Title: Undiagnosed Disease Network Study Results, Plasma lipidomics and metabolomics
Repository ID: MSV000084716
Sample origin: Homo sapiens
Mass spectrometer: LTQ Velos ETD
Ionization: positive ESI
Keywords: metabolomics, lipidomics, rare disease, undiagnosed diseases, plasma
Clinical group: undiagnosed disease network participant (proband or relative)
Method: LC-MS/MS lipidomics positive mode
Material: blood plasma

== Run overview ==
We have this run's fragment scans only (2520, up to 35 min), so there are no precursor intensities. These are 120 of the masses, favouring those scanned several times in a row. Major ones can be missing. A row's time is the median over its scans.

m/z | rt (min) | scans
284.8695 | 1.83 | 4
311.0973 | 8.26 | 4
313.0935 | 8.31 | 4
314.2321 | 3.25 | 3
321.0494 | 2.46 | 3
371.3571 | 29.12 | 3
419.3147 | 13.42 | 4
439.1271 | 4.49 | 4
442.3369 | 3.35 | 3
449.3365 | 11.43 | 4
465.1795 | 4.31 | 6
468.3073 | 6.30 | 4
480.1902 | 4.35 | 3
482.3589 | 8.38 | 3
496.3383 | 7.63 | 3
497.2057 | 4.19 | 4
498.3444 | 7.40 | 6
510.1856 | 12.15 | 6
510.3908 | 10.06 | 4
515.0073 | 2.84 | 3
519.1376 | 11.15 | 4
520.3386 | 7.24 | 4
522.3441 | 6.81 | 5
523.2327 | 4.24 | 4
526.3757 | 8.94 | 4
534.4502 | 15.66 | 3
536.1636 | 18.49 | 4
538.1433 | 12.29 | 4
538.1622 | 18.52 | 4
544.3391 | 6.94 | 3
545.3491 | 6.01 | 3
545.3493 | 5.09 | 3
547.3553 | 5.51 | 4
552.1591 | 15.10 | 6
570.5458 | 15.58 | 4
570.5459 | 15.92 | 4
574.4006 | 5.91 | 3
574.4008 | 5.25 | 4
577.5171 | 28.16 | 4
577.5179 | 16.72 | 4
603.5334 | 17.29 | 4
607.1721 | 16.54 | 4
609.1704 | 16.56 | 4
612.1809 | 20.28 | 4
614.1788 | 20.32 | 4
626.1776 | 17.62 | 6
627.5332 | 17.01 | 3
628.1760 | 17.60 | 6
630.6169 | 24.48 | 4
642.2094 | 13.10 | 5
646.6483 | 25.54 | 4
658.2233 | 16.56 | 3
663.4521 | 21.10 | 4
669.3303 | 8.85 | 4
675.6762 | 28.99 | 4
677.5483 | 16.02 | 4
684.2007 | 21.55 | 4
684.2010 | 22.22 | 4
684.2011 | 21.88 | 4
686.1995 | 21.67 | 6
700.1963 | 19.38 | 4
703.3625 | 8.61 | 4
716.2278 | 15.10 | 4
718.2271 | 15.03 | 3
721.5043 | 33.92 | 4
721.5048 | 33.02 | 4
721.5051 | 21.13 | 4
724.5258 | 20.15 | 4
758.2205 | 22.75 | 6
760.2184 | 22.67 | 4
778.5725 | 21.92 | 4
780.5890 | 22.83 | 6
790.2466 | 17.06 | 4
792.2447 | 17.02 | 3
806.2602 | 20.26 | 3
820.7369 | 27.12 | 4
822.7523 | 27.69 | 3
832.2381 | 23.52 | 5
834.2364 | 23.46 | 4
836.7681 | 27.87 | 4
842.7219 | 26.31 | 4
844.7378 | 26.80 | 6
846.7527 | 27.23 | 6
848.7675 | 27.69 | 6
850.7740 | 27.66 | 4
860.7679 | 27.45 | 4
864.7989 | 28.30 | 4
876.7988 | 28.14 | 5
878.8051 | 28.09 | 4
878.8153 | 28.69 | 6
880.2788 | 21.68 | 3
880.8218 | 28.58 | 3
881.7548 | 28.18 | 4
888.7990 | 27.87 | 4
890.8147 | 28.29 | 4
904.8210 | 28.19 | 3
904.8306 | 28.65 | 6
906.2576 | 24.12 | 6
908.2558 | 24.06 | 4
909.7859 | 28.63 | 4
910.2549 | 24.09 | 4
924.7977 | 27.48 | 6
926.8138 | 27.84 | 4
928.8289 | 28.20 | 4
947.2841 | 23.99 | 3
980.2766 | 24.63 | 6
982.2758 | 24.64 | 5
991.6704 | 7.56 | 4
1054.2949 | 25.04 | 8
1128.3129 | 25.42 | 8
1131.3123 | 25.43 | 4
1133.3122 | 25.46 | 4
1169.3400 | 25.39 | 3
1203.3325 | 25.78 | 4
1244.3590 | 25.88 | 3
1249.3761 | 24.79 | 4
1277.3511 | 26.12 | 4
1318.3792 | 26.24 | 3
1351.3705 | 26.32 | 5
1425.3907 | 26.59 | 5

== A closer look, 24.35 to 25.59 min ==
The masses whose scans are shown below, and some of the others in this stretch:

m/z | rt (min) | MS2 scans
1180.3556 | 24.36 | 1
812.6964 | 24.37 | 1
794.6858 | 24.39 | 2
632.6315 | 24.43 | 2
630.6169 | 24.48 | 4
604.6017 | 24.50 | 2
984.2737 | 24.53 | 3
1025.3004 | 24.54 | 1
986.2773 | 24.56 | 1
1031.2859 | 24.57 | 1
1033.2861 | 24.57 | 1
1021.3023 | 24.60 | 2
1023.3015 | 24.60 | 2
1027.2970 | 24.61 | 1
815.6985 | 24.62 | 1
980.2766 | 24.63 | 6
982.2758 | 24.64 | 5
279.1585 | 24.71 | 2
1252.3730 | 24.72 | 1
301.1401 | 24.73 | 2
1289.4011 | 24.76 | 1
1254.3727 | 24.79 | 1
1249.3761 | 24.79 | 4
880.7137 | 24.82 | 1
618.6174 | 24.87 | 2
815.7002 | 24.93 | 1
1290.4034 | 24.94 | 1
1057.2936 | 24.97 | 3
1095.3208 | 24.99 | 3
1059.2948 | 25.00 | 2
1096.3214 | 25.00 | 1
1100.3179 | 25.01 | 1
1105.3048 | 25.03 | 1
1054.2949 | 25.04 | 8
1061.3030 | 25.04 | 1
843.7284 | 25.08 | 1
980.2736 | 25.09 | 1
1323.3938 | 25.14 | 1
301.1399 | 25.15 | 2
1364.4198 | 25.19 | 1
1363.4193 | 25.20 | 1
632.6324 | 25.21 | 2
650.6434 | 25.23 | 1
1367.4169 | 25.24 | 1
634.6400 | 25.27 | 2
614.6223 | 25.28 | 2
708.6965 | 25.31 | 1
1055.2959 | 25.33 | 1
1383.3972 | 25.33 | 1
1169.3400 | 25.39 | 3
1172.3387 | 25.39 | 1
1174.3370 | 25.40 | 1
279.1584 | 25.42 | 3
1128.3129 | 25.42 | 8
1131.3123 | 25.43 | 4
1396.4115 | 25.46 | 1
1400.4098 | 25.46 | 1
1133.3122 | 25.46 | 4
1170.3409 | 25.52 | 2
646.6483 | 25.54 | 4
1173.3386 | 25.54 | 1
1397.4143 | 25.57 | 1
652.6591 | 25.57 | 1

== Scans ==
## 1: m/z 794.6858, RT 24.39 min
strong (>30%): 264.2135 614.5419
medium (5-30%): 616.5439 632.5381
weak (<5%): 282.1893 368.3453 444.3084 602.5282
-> Ion formula C48H92NO7+; adduct and structure open. A better scan would help confirm this.

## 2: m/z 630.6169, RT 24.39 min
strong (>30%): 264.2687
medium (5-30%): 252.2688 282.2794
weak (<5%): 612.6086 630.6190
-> A weak lead: Cer 42:2;O2, C42H81NO3, [M+H-H2O]+. Confidence 0.67.
Peak formulas, by exact mass: 252.2688 C17H34N+; 264.2687 C18H34N+; 282.2794 C18H36NO+; 630.6190 precursor

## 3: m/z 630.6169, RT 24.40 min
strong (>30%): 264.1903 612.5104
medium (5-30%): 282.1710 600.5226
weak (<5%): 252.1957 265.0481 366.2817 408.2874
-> Ion formula C42H80NO2+; adduct and structure open. A better scan would help confirm this. Much of the strong signal is not assigned to this ion.

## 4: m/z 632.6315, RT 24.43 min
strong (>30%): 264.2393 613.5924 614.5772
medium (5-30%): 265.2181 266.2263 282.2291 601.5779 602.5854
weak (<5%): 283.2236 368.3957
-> Ion formula C42H82NO2+; adduct and structure open. A better scan would help confirm this. Much of the strong signal is not assigned to this ion.

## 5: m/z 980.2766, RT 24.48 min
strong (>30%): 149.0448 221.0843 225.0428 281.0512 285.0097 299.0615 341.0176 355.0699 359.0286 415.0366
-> Fragments with one fitting formula: 149.0448 C5H9O5+. No formula scored well. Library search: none.

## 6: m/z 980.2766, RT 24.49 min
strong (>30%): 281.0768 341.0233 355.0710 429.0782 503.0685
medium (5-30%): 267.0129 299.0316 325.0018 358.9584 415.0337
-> Likely formula C45H51NO22 ([M+Na]+, ion C45H51NNaO22+). A better scan would help confirm this. Confidence 0.79.
Peak formulas, by exact mass: 267.0129 C11H7O8+; 429.0782 C19H18NaO10+

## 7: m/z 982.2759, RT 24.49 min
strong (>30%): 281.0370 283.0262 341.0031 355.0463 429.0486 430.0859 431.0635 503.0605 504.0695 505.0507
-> Reads as siloxane background ion. A better scan would help confirm this. Confidence 0.93.

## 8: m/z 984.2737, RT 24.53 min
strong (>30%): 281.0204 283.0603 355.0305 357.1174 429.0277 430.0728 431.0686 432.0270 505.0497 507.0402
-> Reads as siloxane background ion. A better scan would help confirm this. Confidence 0.93.

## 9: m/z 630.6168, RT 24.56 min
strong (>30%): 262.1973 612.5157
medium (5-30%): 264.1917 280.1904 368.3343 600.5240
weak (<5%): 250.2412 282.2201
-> Ion formula C42H80NO2+; adduct and structure open. A better scan would help confirm this. Much of the strong signal is not assigned to this ion.

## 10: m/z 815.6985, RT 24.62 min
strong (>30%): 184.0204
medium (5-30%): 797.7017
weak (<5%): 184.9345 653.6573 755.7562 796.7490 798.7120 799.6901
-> Best ion formula, uncertain: C47H96N2O6P+. A better scan would help confirm this. Much of the strong signal is not assigned to this ion.

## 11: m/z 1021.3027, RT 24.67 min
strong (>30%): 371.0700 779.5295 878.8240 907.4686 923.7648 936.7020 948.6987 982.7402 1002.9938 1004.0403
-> Best ion formula, uncertain: C47H54N2NaO22+. This ion alone may not settle the call.

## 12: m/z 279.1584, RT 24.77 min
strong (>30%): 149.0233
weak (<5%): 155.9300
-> Likely formula C16H22O4 ([M+H]+, ion C16H23O4+). Confidence 0.80. Class: Benzene and substituted derivatives. A better scan would help confirm this.
Peak formulas, by exact mass: 149.0233 C8H5O3+
Possible structures for C16H22O4 [M+H]+ (probability): Dibutyl phthalate, CCCCOC(=O)c1ccccc1C(=O)OCCCC (27%); Octyl hydrogen phthalate, CCCCCCCCOC(=O)c1ccccc1C(=O)O (5%); Diisobutyl phthalate, CC(C)COC(=O)c1ccccc1C(=O)OCC(C)C (5%); not listed (63%)

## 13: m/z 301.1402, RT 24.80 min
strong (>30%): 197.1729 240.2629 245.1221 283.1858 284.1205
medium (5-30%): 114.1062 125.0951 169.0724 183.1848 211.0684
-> Best ion formula, uncertain: C16H22NaO4+. A better scan would help confirm this.

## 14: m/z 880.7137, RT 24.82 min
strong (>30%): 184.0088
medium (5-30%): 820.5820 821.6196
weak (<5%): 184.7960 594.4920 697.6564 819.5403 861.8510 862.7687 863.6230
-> Best ion formula, uncertain: C52H99NO7P+. A better scan would help confirm this.

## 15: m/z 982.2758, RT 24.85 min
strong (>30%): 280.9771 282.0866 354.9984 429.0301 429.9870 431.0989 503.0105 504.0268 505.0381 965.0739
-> Best ion formula, uncertain: C43H52NO25+. A better scan would help confirm this. Confidence 0.61.
Peak formulas, by exact mass: 280.9771 C7H5O12+; 429.0301 C16H13O14+; 429.9870 C11H10O18+•; 431.0989 C24H17NO7+•; 503.0105 C21H11O15+; 504.0268 C17H14NO17+; 505.0381 C25H13O12+

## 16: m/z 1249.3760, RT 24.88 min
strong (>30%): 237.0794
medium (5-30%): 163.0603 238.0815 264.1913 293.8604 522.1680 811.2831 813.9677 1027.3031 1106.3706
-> Fragments with one fitting formula: 163.0603 C6H11O5+. No formula scored well. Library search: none.

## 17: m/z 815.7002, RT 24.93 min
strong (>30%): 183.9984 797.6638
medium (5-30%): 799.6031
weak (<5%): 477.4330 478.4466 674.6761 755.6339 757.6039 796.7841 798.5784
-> Ion formula C47H96N2O6P+; adduct and structure open. A better scan would help confirm this.

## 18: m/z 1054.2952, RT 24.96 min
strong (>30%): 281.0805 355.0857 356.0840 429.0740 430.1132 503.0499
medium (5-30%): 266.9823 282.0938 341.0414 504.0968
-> Reads as siloxane background ion. A better scan would help confirm this. Confidence 0.93.

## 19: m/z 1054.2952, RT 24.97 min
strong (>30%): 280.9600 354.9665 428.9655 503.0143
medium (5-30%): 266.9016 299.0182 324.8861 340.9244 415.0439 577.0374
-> Reads as siloxane background ion. A better scan would help confirm this. Confidence 0.93.

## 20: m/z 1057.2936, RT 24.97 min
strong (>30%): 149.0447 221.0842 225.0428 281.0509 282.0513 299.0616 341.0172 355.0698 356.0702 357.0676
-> Fragments with one fitting formula: 149.0447 C5H9O5+. No formula scored well. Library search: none.

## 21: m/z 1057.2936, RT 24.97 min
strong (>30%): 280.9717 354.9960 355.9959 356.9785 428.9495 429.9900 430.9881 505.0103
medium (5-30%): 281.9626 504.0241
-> Reads as siloxane background ion. A better scan would help confirm this. Confidence 0.93.

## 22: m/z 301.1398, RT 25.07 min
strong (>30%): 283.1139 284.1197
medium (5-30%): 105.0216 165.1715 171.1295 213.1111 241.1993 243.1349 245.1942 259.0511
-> Best ion formula, uncertain: C16H22NaO4+. A better scan would help confirm this.

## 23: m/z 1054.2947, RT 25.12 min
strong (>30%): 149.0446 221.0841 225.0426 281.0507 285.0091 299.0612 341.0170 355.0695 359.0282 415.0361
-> Fragments with one fitting formula: 149.0446 C5H9O5+. No formula scored well. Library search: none.

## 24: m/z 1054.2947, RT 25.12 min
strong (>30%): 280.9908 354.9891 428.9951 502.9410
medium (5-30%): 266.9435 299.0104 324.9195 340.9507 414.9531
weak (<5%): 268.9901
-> Reads as siloxane background ion. A better scan would help confirm this. Confidence 0.93.

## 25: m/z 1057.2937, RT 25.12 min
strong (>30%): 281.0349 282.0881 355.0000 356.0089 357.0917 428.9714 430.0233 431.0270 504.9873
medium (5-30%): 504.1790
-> Reads as siloxane background ion. A better scan would help confirm this. Confidence 0.93.

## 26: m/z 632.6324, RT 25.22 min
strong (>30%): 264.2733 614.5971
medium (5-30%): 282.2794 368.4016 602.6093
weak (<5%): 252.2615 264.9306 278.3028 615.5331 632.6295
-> Best ion formula, uncertain: C42H82NO2+. A better scan would help confirm this. Much of the strong signal is not assigned to this ion.

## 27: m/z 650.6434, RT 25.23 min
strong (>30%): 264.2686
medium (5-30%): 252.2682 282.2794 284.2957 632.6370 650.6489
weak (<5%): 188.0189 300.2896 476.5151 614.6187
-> Fragments are those of a ceramide. Mass fits Cer 18:1;O2/24:0, C42H83NO3, as [M+H]+.
Peak formulas, by exact mass: 252.2682 C17H34N+; 264.2686 C18H34N+; 282.2794 C18H36NO+; 284.2957 C18H38NO+; 300.2896 C18H38NO2+; 650.6489 precursor

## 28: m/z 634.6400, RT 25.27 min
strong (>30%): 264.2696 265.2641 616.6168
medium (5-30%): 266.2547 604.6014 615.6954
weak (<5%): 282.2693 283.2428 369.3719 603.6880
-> Best ion formula, uncertain: C42H82NO2+. The selected precursor is its M+2 isotope peak.

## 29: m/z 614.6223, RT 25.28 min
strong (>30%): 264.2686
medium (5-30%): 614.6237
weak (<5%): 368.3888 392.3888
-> A weak lead: Cer 42:1;O2, C42H83NO3, [M+H-2H2O]+. Confidence 0.59.
Peak formulas, by exact mass: 264.2686 C18H34N+; 614.6237 precursor

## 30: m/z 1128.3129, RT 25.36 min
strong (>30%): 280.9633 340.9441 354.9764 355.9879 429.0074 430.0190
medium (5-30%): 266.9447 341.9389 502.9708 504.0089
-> Reads as siloxane background ion. A better scan would help confirm this. Confidence 0.93.

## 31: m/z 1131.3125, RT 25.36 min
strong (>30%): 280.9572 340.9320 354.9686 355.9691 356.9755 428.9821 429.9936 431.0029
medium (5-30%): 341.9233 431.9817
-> Reads as siloxane background ion. A better scan would help confirm this. Confidence 0.93.

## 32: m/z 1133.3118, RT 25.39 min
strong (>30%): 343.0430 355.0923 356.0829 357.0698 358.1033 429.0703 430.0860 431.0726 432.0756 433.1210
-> Reads as siloxane background ion. A better scan would help confirm this. Confidence 0.93.

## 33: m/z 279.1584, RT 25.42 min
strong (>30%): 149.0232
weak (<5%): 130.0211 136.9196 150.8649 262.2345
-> Likely formula C16H22O4 ([M+H]+, ion C16H23O4+). Confidence 0.79. Class: Benzene and substituted derivatives.
Peak formulas, by exact mass: 149.0232 C8H5O3+
Possible structures for C16H22O4 [M+H]+ (probability): Dibutyl phthalate, CCCCOC(=O)c1ccccc1C(=O)OCCCC (27%); Diisobutyl phthalate, CC(C)COC(=O)c1ccccc1C(=O)OCC(C)C (8%); Octyl hydrogen phthalate, CCCCCCCCOC(=O)c1ccccc1C(=O)O (7%); not listed (58%)

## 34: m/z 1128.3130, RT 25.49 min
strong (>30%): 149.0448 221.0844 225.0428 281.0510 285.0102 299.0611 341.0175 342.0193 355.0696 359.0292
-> Fragments with one fitting formula: 149.0448 C5H9O5+. No formula scored well. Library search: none.

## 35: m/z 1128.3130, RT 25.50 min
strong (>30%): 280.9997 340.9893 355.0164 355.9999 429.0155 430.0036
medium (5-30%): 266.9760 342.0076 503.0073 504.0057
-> Reads as siloxane background ion. A better scan would help confirm this. Confidence 0.93.

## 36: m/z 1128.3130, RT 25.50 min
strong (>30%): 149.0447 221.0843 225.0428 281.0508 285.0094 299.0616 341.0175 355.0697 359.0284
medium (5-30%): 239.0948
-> Fragments with one fitting formula: 149.0447 C5H9O5+. No formula scored well. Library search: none.

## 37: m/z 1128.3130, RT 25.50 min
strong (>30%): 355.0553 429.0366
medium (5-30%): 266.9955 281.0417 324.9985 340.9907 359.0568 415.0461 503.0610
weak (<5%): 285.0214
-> Reads as siloxane background ion. A better scan would help confirm this. Confidence 0.93.

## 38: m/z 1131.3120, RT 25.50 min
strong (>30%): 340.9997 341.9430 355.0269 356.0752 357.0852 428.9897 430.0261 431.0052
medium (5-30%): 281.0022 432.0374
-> Reads as siloxane background ion. A better scan would help confirm this. Confidence 0.93.

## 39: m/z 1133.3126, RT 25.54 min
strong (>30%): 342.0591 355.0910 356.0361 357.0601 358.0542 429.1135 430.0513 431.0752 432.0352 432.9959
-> Reads as siloxane background ion. A better scan would help confirm this. Confidence 0.93.

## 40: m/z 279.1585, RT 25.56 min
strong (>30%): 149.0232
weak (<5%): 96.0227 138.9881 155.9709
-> Likely formula C16H22O4 ([M+H]+, ion C16H23O4+). Confidence 0.77.
Peak formulas, by exact mass: 149.0232 C8H5O3+
Possible structures for C16H22O4 [M+H]+ (probability): Dibutyl phthalate, CCCCOC(=O)c1ccccc1C(=O)OCCCC (27%); Diisobutyl phthalate, CC(C)COC(=O)c1ccccc1C(=O)OCC(C)C (8%); Octyl hydrogen phthalate, CCCCCCCCOC(=O)c1ccccc1C(=O)O (7%); not listed (58%)

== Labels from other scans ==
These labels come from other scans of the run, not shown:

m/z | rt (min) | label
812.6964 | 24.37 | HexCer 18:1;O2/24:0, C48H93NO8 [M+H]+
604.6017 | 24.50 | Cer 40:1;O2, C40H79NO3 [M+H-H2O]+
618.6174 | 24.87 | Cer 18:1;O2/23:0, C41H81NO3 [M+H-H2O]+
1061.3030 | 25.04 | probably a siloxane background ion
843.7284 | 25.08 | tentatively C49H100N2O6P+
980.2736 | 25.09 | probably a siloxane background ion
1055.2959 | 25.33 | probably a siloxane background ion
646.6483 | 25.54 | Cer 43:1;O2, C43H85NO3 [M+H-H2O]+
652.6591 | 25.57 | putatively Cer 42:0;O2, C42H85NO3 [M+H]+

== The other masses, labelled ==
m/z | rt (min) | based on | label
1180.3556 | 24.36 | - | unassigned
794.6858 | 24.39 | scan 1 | probably C48H92NO7+
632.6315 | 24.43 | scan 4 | probably C42H82NO2+ (the spectrum may be mixed)
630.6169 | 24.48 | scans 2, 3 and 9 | tentatively Cer 42:2;O2, C42H81NO3 [M+H-H2O]+
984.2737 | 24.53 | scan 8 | probably a siloxane background ion
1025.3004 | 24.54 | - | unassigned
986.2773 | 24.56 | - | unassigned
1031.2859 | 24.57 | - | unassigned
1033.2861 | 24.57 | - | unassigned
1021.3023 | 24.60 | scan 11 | tentatively C47H54N2NaO22+
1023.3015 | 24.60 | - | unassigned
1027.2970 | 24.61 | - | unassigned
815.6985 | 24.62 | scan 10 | tentatively C47H96N2O6P+ (the spectrum may be mixed)
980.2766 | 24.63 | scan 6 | probably C45H51NO22 [M+Na]+
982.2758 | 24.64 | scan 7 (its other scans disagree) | probably a siloxane background ion
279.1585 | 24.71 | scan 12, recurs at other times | probably C16H22O4 [M+H]+ (perhaps background, or a peak's tail)
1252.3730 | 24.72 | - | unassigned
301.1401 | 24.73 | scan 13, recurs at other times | tentatively C16H22NaO4+ (perhaps background, or a peak's tail)
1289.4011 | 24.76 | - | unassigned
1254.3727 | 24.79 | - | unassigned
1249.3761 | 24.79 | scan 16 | unassigned
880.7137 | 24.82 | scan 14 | tentatively C52H99NO7P+
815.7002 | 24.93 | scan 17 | probably C47H96N2O6P+
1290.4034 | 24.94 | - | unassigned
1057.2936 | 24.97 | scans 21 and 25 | probably a siloxane background ion
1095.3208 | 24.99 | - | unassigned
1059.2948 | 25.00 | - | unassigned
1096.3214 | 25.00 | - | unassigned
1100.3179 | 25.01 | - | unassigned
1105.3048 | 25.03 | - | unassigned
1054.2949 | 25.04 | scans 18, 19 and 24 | probably a siloxane background ion
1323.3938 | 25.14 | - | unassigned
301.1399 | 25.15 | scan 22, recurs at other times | tentatively C16H22NaO4+ (perhaps background, or a peak's tail)
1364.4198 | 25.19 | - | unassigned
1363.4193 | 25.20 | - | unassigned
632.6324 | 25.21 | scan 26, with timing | probably [M+H-H2O]+ of the molecule that gives 650.6434 (Cer 18:1;O2/24:0)
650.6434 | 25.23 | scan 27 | Cer 18:1;O2/24:0, C42H83NO3 [M+H]+
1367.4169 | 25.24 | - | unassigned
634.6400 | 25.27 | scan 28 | perhaps an isotope peak of C42H82NO2+
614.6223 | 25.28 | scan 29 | tentatively Cer 42:1;O2, C42H83NO3 [M+H-2H2O]+
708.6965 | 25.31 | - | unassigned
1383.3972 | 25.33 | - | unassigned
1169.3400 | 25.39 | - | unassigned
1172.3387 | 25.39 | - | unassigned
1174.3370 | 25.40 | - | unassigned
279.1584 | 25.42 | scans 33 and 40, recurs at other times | probably C16H22O4 [M+H]+ (perhaps background, or a peak's tail)
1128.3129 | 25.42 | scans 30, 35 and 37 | probably a siloxane background ion
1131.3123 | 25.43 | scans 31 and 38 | probably a siloxane background ion
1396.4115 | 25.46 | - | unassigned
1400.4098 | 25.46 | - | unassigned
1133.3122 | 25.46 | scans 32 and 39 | probably a siloxane background ion
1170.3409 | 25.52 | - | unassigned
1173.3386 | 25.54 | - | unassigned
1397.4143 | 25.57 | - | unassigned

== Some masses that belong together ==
- At 25.23 min, 2 masses probably come from one molecule, Cer 18:1;O2/24:0 (C42H83NO3): 650.6434 [M+H]+ and 632.6324 [M+H-H2O]+.